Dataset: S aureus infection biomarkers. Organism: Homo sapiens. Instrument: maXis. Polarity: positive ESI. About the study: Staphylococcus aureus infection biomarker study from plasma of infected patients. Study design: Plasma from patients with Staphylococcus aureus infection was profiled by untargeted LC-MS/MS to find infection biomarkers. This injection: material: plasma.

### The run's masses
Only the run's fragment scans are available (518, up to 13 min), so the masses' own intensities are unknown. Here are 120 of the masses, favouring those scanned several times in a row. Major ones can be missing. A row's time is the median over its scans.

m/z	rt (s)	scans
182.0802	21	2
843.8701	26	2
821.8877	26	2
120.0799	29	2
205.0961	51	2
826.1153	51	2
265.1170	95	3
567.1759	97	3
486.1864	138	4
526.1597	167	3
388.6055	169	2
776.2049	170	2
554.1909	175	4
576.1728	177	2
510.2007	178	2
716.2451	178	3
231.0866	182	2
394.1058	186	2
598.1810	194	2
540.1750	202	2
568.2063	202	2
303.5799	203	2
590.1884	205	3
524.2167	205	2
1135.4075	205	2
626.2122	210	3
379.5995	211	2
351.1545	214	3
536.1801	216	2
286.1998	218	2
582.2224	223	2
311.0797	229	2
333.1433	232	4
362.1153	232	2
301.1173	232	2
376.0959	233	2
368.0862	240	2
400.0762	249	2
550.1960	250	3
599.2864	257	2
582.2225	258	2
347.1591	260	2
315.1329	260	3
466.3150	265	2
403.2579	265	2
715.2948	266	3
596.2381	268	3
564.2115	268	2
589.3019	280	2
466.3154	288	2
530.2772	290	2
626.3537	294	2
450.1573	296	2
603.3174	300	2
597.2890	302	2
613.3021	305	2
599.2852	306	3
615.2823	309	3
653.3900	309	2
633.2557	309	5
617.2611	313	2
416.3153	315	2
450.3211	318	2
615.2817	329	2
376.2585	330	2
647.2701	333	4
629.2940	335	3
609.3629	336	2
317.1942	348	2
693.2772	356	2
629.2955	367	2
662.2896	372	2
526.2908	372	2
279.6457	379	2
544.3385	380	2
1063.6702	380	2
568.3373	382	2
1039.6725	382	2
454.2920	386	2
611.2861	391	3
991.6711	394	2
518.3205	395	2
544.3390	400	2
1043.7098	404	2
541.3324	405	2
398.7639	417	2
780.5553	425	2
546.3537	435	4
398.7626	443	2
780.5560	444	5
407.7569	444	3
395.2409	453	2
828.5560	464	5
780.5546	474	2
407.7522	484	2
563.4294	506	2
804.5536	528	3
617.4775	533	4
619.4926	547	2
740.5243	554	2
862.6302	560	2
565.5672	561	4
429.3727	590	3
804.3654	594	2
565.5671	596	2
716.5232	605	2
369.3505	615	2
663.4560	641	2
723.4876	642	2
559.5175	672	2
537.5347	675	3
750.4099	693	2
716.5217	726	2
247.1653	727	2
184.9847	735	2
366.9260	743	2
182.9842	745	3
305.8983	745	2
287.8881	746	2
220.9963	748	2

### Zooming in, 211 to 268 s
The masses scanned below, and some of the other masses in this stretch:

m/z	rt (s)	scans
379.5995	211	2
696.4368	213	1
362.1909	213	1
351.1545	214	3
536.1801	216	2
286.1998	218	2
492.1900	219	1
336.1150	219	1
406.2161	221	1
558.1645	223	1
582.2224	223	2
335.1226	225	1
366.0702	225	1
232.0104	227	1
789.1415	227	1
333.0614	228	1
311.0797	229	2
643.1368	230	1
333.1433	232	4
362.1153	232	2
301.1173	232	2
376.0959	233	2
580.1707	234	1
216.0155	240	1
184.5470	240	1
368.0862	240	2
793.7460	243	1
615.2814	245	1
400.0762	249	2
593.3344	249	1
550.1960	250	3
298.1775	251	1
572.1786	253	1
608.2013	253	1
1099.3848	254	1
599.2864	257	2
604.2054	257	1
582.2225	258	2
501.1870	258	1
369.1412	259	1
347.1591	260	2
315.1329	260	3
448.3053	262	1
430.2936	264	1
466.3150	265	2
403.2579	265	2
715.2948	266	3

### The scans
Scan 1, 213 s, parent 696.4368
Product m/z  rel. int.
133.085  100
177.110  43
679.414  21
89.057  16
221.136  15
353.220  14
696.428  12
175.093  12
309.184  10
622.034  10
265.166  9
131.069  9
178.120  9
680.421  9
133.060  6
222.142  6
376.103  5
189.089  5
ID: Tentatively HO-PEG15-OH, OCCOCCOCCOCCOCCOCCOCCOCCOCCOCCOCCOCCOCCOCCOCCO (C30H62O16, [M+NH4]+). Class: Organooxygen compounds.
Peak assignments: 131.069 C6H11O3+ | 133.085 C6H13O3+ | 177.110 C8H17O4+ | 178.120 C11H16NO+ | 189.089 C12H13O2+ | 221.136 C10H21O5+ | 309.184 C21H25O2+ | 679.414 C30H63O16+ (NH3 lost) | 696.428 C30H66NO16+ (precursor)
Possible structures for C30H62O16 [M+NH4]+ (probability): HO-PEG15-OH, OCCOCCOCCOCCOCCOCCOCCOCCOCCOCCOCCOCCOCCOCCOCCO (0.69) | not listed (0.31)

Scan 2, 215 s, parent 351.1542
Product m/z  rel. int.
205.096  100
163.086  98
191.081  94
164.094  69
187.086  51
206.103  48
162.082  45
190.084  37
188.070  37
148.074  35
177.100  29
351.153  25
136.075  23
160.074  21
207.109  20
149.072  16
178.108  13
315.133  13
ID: Precursor loses 2 H2O to 315.133, C6H10O4 to 205.096, C8H13NO5 to 148.074. No confident formula. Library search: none.

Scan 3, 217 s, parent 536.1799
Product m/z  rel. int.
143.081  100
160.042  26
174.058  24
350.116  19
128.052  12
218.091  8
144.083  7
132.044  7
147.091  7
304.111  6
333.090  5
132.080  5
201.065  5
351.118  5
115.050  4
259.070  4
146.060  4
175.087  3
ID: [M+H]+ of C23H29N5O8S; a weak lead is CCN1CCN(C(=O)NC(C(=O)NC(C(=O)O)C2NC(C(=O)O)C(C)(C)S2)c2ccccc2)C(=O)C1=O or something close to it. Class: Carboxylic acids and derivatives.
Peak assignments: 115.050 C4H7N2O2+ | 128.052 C6H10NS+ | 132.044 C8H6NO+ | 132.080 C9H10N+ | 143.081 C6H11N2O2+ | 147.091 C9H11N2+ | 160.042 C6H10NO2S+ | 174.058 C7H12NO2S+ | 218.091 C11H12N3O2+

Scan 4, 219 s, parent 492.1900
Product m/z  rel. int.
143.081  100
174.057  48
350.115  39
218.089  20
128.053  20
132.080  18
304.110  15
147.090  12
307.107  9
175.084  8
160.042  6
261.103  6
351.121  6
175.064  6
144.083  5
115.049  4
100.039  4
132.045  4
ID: Likely CCN1CCN(C(=O)NC(C(=O)NCC2NC(C(=O)O)C(C)(C)S2)c2ccccc2)C(=O)C1=O (C22H29N5O6S, [M+H]+).
Peak assignments: 100.039 C4H6NO2+ | 115.049 C4H7N2O2+ | 128.053 C6H10NS+ | 132.080 C9H10N+ | 143.081 C6H11N2O2+ | 147.090 C9H11N2+ | 160.042 C6H10NO2S+ | 174.057 C7H12NO2S+ | 175.064 C5H11N4OS+ | 304.110 C15H18N3O2S+
Possible structures for C22H29N5O6S [M+H]+ (probability): CCN1CCN(C(=O)NC(C(=O)NCC2NC(C(=O)O)C(C)(C)S2)c2ccccc2)C(=O)C1=O (0.74) | not listed (0.26)

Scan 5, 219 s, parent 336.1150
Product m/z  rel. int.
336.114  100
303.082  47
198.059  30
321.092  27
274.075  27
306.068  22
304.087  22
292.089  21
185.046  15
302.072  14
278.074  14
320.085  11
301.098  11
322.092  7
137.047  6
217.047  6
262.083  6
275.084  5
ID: Best ion formula, uncertain: C19H18N3OS+. Another ion of the same compound would help confirm this.
Peak assignments: 278.074 C16H12N3S+ (C3H6O lost) | 292.089 C17H14N3S+ (C2H4O lost) | 302.072 C18H12N3S+ | 306.068 C17H12N3OS+ (C2H6 lost) | 320.085 C18H14N3OS+ (CH4 lost) | 336.114 C19H18N3OS+ (precursor)

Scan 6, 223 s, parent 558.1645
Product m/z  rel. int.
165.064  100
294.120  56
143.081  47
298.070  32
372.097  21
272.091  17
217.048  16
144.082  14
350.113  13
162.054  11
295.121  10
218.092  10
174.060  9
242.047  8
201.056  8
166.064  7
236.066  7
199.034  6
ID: [M+Na]+ of C23H29N5O8S; a weak lead is CCN1CCN(C(=O)NC(C(=O)NC(C(=O)O)C2NC(C(=O)O)C(C)(C)S2)c2ccccc2)C(=O)C1=O or something close to it.
Peak assignments: 162.054 C9H8NO2+

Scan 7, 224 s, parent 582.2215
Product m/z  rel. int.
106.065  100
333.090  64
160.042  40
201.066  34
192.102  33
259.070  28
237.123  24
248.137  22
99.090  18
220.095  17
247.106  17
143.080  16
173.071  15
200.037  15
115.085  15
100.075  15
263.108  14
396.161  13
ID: Ion C25H36N5O9S+, likely [M+H]+ of C25H35N5O9S; structure open.
Peak assignments: 99.090 C5H11N2+ | 100.075 C5H10NO+ | 106.065 C7H8N+ | 143.080 C6H11N2O2+ | 160.042 C6H10NO2S+ | 173.071 C10H9N2O+ | 192.102 C11H14NO2+ | 200.037 C8H10NO3S+ | 220.095 C12H14NO3+ | 237.123 C12H17N2O3+ | 247.106 C13H15N2O3+
Possible structures for C25H35N5O9S [M+H]+ (probability): CCOC(=O)C(NC(=O)C(NC(=O)NCCN(CC)C(=O)C(=O)O)c1ccccc1)C1NC(C(=O)O)C(C)(C)S1 (in silico) (0.15) | not listed (0.85)

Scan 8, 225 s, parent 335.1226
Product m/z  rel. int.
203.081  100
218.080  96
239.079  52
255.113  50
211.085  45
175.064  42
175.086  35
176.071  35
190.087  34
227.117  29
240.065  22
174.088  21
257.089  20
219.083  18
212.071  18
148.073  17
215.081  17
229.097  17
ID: Reads as calcium adduct ion (CaC12H25NO7+).

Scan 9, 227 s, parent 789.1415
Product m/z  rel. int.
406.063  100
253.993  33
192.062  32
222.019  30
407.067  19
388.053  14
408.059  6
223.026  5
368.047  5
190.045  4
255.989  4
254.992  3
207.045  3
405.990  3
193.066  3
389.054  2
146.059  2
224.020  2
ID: Ion formula C32H30F4N6NaO8S2+; adduct and structure open. Class: Benzimidazoles.

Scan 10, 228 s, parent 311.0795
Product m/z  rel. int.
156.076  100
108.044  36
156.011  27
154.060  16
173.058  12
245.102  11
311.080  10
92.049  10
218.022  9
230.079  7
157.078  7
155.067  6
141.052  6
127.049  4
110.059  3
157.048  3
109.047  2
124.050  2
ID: Likely Sulfadimethoxine, COc1cc(NS(=O)(=O)c2ccc(N)cc2)nc(OC)n1 (C12H14N4O4S, [M+H]+).
Peak assignments: 92.049 C6H6N+ | 108.044 C6H6NO+ | 154.060 C6H8N3O2+ | 156.011 C6H6NO2S+ | 156.076 C6H10N3O2+ | 218.022 C6H8N3O4S+ (C6H7N lost) | 245.102 C12H13N4O2+ (H2O2S lost) | 311.080 C12H15N4O4S+ (precursor)
Possible structures for C12H14N4O4S [M+H]+ (probability): Sulfadimethoxine, COc1cc(NS(=O)(=O)c2ccc(N)cc2)nc(OC)n1 (0.78) | sulphamoprine, COc1cc(OC)nc(NS(=O)(=O)c2ccc(N)cc2)n1 (0.09) | Sulfadoxine, COc1ncnc(NS(=O)(=O)c2ccc(N)cc2)c1OC (0.05) | not listed (0.08)

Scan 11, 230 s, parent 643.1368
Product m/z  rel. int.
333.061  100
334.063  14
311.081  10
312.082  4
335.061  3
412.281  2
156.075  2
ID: Elutes with scan 10, and the two masses fit one molecule, C12H14N4O4S, as [M+H]+ there and [2M+Na]+ here. That would make the ion C24H28N8NaO8S2+.

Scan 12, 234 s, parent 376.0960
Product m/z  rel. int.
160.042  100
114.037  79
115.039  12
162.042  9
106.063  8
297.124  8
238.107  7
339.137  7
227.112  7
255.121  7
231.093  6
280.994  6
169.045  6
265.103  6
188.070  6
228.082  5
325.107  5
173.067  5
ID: Best ion formula, uncertain: C17H18N3O5S+. This scan alone may not settle the call.
Peak assignments: 106.063 C7H8N+ | 114.037 C5H8NS+ | 160.042 C6H10NO2S+ | 188.070 C11H10NO2+ | 228.082 C14H14NS+ | 297.124 C17H17N2O3+ (HNO2S lost)
Possible structures for C17H17N3O5S [M+H]+ (probability): CC1(C)SC2C(NC(=O)C(N=C=O)c3ccccc3)C(=O)N2C1C(=O)O (0.29) | CC1(C)SC2C(N3C(=O)NC(c4ccccc4)C3=O)C(=O)N2C1C(=O)O (0.05) | not listed (0.66)

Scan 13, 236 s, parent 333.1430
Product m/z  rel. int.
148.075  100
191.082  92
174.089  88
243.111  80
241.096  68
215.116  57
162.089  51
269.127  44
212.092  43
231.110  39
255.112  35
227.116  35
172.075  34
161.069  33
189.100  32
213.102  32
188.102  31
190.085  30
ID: Best ion formula, uncertain: C17H21N2O5+.
Peak assignments: 148.075 C9H10NO+ | 161.069 C9H9N2O+ | 172.075 C11H10NO+ | 174.089 C11H12NO+ | 189.100 C11H13N2O+ | 190.085 C11H12NO2+ | 191.082 C10H11N2O2+ | 212.092 C10H14NO4+ | 213.102 C13H13N2O+ | 215.116 C13H15N2O+ | 227.116 C14H15N2O+ | 231.110 C13H15N2O2+ | 241.096 C14H13N2O2+ (C3H8O3 lost) | 243.111 C14H15N2O2+ (C3H6O3 lost) | 255.112 C15H15N2O2+ (C2H6O3 lost) | 269.127 C16H17N2O2+ (CH2O2 + H2O lost)

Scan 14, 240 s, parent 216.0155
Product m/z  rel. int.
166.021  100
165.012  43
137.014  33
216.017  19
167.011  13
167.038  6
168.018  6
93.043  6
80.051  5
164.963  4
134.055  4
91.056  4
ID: Formula only (level 4): ion C5H6ClF3N3O+; adduct uncertain.
Peak assignments: 93.043 C5H5N2+ | 166.021 C4H3F3N3O+ (CH3Cl lost)

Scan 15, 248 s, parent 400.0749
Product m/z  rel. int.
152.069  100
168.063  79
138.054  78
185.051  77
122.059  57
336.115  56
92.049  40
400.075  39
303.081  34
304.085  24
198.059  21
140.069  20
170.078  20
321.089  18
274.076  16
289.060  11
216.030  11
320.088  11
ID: Likely COc1ccnc(CS(=O)(=O)c2nc3ccc(OC(F)F)cc3[nH]2)c1OC (C16H15F2N3O5S, [M+H]+).
Peak assignments: 140.069 C7H10NO2+ | 336.115 C16H16F2N3O3+ (O2S lost) | 400.075 C16H16F2N3O5S+ (precursor)
Possible structures for C16H15F2N3O5S [M+H]+ (probability): COc1ccnc(CS(=O)(=O)c2nc3ccc(OC(F)F)cc3[nH]2)c1OC (0.75) | not listed (0.25)

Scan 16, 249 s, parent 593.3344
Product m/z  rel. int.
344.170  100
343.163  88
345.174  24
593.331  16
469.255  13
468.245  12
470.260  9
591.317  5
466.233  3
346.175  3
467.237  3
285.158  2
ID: Ion C33H45N4O6+, likely [M+H]+ of C33H44N4O6; structure open. Class: Tetrapyrroles and derivatives.
Peak assignments: 468.245 C26H34N3O5+ | 469.255 C28H37O6+ | 470.260 C26H36N3O5+ | 593.331 C33H45N4O6+ (precursor)
Possible structures for C33H44N4O6 [M+H]+ (probability): CCC1=C(C)C(=O)NC1CC1=NC(=Cc2[nH]c(CC3NC(=O)C(CC)C3C)c(C)c2CCC(=O)O)C(CCC(=O)O)=C1C (in silico) (0.12) | CCC=C(C)C(Cc1[nH]c(C=C2N=C(CC3NC(=O)C(C)=C3CC)C(C)=C2CCC(=O)O)c(CCC(=O)O)c1C)NC=O (0.04) | not listed (0.84)

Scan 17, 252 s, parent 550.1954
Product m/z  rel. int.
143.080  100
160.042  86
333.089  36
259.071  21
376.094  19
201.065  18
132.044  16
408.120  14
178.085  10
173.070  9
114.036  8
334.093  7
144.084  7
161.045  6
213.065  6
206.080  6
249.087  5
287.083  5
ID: [M+H]+ of C24H31N5O8S; a weak lead is CCN1CCN(C(=O)NC(C(=O)NC(C(=O)OC)C2NC(C(=O)O)C(C)(C)S2)c2ccccc2)C(=O)C1=O or something close to it. Class: Carboxylic acids and derivatives.
Peak assignments: 114.036 C5H8NS+ | 132.044 C8H6NO+ | 143.080 C6H11N2O2+ | 160.042 C6H10NO2S+ | 173.070 C10H9N2O+ | 178.085 C10H12NO2+ | 206.080 C11H12NO3+

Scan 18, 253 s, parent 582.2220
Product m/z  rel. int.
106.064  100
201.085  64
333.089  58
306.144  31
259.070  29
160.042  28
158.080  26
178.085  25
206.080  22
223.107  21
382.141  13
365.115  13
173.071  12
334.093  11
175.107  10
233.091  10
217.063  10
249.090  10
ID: Best ion formula, uncertain: C25H36N5O9S+.
Peak assignments: 106.064 C7H8N+ | 158.080 C7H12NO3+ | 160.042 C6H10NO2S+ | 173.071 C10H9N2O+ | 175.107 C7H15N2O3+ | 178.085 C10H12NO2+ | 201.085 C8H13N2O4+ | 206.080 C11H12NO3+ | 223.107 C11H15N2O3+ | 233.091 C12H13N2O3+

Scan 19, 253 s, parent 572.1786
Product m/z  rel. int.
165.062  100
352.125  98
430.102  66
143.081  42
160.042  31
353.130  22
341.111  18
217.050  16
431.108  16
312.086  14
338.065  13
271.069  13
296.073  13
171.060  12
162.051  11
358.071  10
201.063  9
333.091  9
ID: Appears at about the same time as scan 17, and together they fit one molecule, C24H31N5O8S, as [M+H]+ there and [M+Na]+ here. [M+Na]+ of C24H31N5O8S; a weak lead is CCN1CCN(C(=O)NC(C(=O)NC(C(=O)OC)C2NC(C(=O)O)C(C)(C)S2)c2ccccc2)C(=O)C1=O or something close to it.

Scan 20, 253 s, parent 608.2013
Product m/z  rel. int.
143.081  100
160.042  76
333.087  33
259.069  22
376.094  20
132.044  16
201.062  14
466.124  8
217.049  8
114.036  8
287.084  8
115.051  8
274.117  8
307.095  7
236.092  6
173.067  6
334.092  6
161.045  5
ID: Best ion formula, uncertain: C26H34N5O10S+.
Peak assignments: 114.036 C5H8NS+ | 115.051 C4H7N2O2+ | 132.044 C8H6NO+ | 143.081 C6H11N2O2+ | 160.042 C6H10NO2S+

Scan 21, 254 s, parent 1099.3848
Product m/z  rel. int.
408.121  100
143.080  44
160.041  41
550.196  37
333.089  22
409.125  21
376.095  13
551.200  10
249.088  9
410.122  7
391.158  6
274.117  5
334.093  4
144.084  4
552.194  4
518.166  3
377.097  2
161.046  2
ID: Elutes with scan 17, and together they fit one molecule, C24H31N5O8S, as [M+H]+ there and [2M+H]+ here. The ion is then C48H63N10O16S2+.
Peak assignments: 143.080 C6H11N2O2+ | 160.041 C6H10NO2S+

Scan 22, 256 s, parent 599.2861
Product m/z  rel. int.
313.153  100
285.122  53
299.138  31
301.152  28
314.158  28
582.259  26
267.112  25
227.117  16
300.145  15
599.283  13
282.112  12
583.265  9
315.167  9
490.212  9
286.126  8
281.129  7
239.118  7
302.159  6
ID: [M+H]+ of C34H38N4O6; a weak lead is C=CC1=C(C)C(=Cc2[nH]c(Cc3[nH]c(C=C4NC(=O)C(C)=C4C=C)c(C)c3CCC(=O)O)c(CCC(=O)OC)c2C)NC1=O or something close to it.
Peak assignments: 227.117 C14H15N2O+ | 239.118 C15H15N2O+ | 267.112 C16H15N2O2+ | 282.112 C17H16NO3+ | 285.122 C16H17N2O3+ | 302.159 C14H24NO6+ | 313.153 C18H21N2O3+ | 490.212 C31H28N3O3+ | 582.259 C34H36N3O6+ (NH3 lost) | 599.283 C34H39N4O6+ (precursor)
Possible structures for C34H38N4O6 [M+H]+ (probability): C=CC1=C(C)C(=Cc2[nH]c(Cc3[nH]c(C=C4NC(=O)C(C)=C4C=C)c(C)c3CCC(=O)O)c(CCC(=O)OC)c2C)NC1=O (0.06) | C=CC1=C(C)C(=O)NC1=Cc1[nH]c(Cc2[nH]c(C=C3NC(=O)C(C)=C3C=C)c(C)c2CCC(=O)OC)c(CCC(=O)O)c1C (0.04) | not listed (0.90)

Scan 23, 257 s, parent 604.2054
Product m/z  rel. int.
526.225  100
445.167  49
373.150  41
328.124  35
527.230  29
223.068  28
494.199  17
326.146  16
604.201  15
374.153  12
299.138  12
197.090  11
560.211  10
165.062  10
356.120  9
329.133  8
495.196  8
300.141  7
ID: Candidate ion formulas, none certain: C26H38NO13S+ 0.20. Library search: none.

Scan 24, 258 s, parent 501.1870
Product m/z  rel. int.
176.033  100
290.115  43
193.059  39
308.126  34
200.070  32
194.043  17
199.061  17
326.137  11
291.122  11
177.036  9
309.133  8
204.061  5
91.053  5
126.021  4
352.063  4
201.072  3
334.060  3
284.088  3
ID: Best ion formula, uncertain: C25H29N2O9+.
Peak assignments: 91.053 C7H7+ | 176.033 C9H6NO3+ | 193.059 C9H9N2O3+ | 194.043 C9H8NO4+ | 199.061 C9H11O5+ | 200.070 C12H10NO2+ | 290.115 C19H16NO2+ | 291.122 C16H19O5+ | 308.126 C19H18NO3+ | 309.133 C16H21O6+ | 326.137 C19H20NO4+
Possible structures for C25H28N2O9 [M+H]+ (probability): CC(CCc1ccccc1)n1ccc2cc(O)c(OC3OC(C(=O)O)C(O)C(O)C3O)c(C(N)=O)c21 (0.43) | CC(CCc1ccccc1)n1ccc2cc(OC3OC(C(=O)O)C(O)C(O)C3O)c(O)c(C(N)=O)c21 (0.08) | not listed (0.49)

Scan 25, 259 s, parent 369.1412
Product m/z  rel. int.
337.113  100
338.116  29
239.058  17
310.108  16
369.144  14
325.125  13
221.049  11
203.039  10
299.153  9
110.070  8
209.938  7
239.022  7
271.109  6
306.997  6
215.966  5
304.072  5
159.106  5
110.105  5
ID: Best ion formula, uncertain: C18H22N2NaO5+. Another ion of the same compound would help confirm this.
Peak assignments: 271.109 C15H15N2O3+ (C3H7NaO2 lost) | 310.108 C18H16NO4+ | 337.113 C17H18N2NaO4+ (CH4O lost) | 369.144 C18H22N2NaO5+ (precursor)

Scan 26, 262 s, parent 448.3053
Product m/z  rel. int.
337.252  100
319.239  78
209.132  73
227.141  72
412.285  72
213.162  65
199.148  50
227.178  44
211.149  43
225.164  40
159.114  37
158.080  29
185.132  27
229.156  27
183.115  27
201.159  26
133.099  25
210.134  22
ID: Level 2: glycocholic acid | C26H43NO6 | [M+H-H2O]+ | CC(CCC(=O)NCC(=O)O)C1CCC2C3C(O)CC4CC(O)CCC4(C)C3CC(O)C12C.
Peak assignments: 133.099 C10H13+ | 158.080 C7H12NO3+ | 159.114 C12H15+ | 183.115 C14H15+ | 185.132 C14H17+ | 199.148 C15H19+ | 209.132 C16H17+ | 211.149 C16H19+ | 213.162 C16H21+ | 225.164 C17H21+ | 227.141 C16H19O+ | 227.178 C17H23+ | 229.156 C16H21O+ | 319.239 C24H31+ | 337.252 C24H33O+ | 412.285 C26H38NO3+ (2 H2O lost)

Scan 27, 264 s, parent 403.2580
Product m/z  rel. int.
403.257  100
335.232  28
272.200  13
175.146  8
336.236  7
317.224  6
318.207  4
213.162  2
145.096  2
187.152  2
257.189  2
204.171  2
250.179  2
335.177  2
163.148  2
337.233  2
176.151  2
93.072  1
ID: Likely Mandelicacidbenzylester, CC(C)(NC(=O)C1CCC2C3CCC4NC(=O)C=CC4(C)C3CCC12C)C(=O)O (C23H34N2O4, [M+H]+).
Peak assignments: 145.096 C6H13N2O2+ | 163.148 C12H19+ | 175.146 C13H19+ | 213.162 C16H21+ | 250.179 C15H24NO2+ | 257.189 C18H25O+ | 272.200 C18H26NO+ | 317.224 C19H29N2O2+ (C4H6O2 lost) | 318.207 C19H28NO3+ (C4H7NO lost) | 335.232 C19H31N2O3+ (C4H4O lost) | 337.233 C20H33O4+ (C3H2N2 lost) | 403.257 C23H35N2O4+ (precursor)
Possible structures for C23H34N2O4 [M+H]+ (probability): Mandelicacidbenzylester, CC(C)(NC(=O)C1CCC2C3CCC4NC(=O)C=CC4(C)C3CCC12C)C(=O)O (0.74) | not listed (0.26)

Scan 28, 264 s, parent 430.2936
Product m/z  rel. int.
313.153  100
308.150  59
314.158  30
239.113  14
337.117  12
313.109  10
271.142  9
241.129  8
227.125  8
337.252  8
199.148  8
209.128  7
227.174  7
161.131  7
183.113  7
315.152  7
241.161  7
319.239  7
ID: Best ion formula, uncertain: C26H40NO4+. Another ion of the same compound would help confirm this. Some main peaks are unassigned, so the spectrum may be mixed.

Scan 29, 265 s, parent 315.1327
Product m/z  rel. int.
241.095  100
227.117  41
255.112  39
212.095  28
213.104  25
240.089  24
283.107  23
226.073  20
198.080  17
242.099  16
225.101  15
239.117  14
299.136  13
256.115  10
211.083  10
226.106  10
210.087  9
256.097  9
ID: Ion C17H19N2O4+, likely [M+H]+ of C17H18N2O4; structure open.
Peak assignments: 225.101 C14H13N2O+ (C3H6O3 lost) | 226.106 C11H16NO4+ (C6H3N lost) | 227.117 C14H15N2O+ (C3H4O3 lost) | 239.117 C15H15N2O+ (C2H4O3 lost) | 241.095 C14H13N2O2+ (C3H6O2 lost) | 255.112 C15H15N2O2+ (C2H4O2 lost) | 256.097 C15H14NO3+ (C2H5NO lost) | 283.107 C16H15N2O3+ (CH4O lost)

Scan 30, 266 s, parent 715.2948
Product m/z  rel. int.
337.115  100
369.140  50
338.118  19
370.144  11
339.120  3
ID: Candidate ion formulas, none certain: C37H47O14+ 0.16. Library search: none.

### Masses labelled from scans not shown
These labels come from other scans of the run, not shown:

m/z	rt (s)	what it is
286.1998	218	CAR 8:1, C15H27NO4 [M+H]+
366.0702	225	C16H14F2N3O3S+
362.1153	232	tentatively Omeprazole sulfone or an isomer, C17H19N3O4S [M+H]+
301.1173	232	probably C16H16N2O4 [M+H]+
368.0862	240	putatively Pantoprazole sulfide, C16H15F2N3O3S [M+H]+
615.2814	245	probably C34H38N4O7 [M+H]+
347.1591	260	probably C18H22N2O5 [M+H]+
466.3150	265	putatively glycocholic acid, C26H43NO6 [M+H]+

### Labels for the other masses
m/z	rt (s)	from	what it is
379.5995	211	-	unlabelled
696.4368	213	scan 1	tentatively HO-PEG15-OH, C30H62O16 [M+NH4]+, usually a lab contaminant
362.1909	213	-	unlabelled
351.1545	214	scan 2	unlabelled
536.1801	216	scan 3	tentatively CCN1CCN(C(=O)NC(C(=O)NC(C(=O)O)C2NC(C(=O)O)C(C)(C)S2)c2ccccc2)C(=O)C1=O or an isomer, C23H29N5O8S [M+H]+
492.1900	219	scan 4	likely CCN1CCN(C(=O)NC(C(=O)NCC2NC(C(=O)O)C(C)(C)S2)c2ccccc2)C(=O)C1=O, C22H29N5O6S [M+H]+
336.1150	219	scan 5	tentatively C19H18N3OS+
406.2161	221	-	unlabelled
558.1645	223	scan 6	tentatively CCN1CCN(C(=O)NC(C(=O)NC(C(=O)O)C2NC(C(=O)O)C(C)(C)S2)c2ccccc2)C(=O)C1=O or an isomer, C23H29N5O8S [M+Na]+
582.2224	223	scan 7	probably C25H35N5O9S [M+H]+
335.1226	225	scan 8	probably a calcium adduct ion
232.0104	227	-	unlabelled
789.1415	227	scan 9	C32H30F4N6NaO8S2+
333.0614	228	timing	probably [M+Na]+ of the molecule that gives 311.0797 (likely Sulfadimethoxine), often an added standard
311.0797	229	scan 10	likely Sulfadimethoxine, C12H14N4O4S [M+H]+, often an added standard
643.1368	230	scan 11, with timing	probably [2M+Na]+ of the molecule that gives 311.0797 (likely Sulfadimethoxine), often an added standard
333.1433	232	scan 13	tentatively C17H21N2O5+
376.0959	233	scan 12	tentatively C17H18N3O5S+
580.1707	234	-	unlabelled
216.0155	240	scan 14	C5H6ClF3N3O+
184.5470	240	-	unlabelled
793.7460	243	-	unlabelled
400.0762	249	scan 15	likely COc1ccnc(CS(=O)(=O)c2nc3ccc(OC(F)F)cc3[nH]2)c1OC, C16H15F2N3O5S [M+H]+
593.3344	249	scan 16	probably C33H44N4O6 [M+H]+
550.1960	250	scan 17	tentatively CCN1CCN(C(=O)NC(C(=O)NC(C(=O)OC)C2NC(C(=O)O)C(C)(C)S2)c2ccccc2)C(=O)C1=O or an isomer, C24H31N5O8S [M+H]+
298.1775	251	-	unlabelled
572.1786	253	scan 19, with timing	probably [M+Na]+ of the molecule that gives 550.1960 (C24H31N5O8S)
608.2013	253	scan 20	tentatively C26H34N5O10S+
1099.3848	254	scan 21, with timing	probably [2M+H]+ of the molecule that gives 550.1960 (C24H31N5O8S)
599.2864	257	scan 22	tentatively C=CC1=C(C)C(=Cc2[nH]c(Cc3[nH]c(C=C4NC(=O)C(C)=C4C=C)c(C)c3CCC(=O)O)c(CCC(=O)OC)c2C)NC1=O or an isomer, C34H38N4O6 [M+H]+
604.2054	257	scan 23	unlabelled
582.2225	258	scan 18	tentatively C25H36N5O9S+
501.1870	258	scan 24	tentatively C25H29N2O9+
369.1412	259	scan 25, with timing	probably [M+Na]+ of the molecule that gives 347.1591 (C18H22N2O5)
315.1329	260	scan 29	probably C17H18N2O4 [M+H]+
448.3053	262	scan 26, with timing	probably [M+H-H2O]+ of the molecule that gives 466.3150 (putatively glycocholic acid)
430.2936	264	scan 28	tentatively C26H40NO4+ (the spectrum may be mixed)
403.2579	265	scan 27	likely Mandelicacidbenzylester, C23H34N2O4 [M+H]+
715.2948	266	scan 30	unlabelled

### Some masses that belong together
- At 229 s, 3 masses probably come from one molecule, likely Sulfadimethoxine (C12H14N4O4S), often an added standard: 311.0797 [M+H]+, 333.0614 [M+Na]+ and 643.1368 [2M+Na]+.
- At 250 s, 3 masses probably come from one molecule, tentatively CCN1CCN(C(=O)NC(C(=O)NC(C(=O)OC)C2NC(C(=O)O)C(C)(C)S2)c2ccccc2)C(=O)C1=O or an isomer (C24H31N5O8S): 550.1960 [M+H]+, 572.1786 [M+Na]+ and 1099.3848 [2M+H]+.
- At 260 s, 2 masses probably come from one molecule, C18H22N2O5: 347.1591 [M+H]+ and 369.1412 [M+Na]+.
- At 265 s, 2 masses probably come from one molecule, putatively glycocholic acid (C26H43NO6): 466.3150 [M+H]+ and 448.3053 [M+H-H2O]+.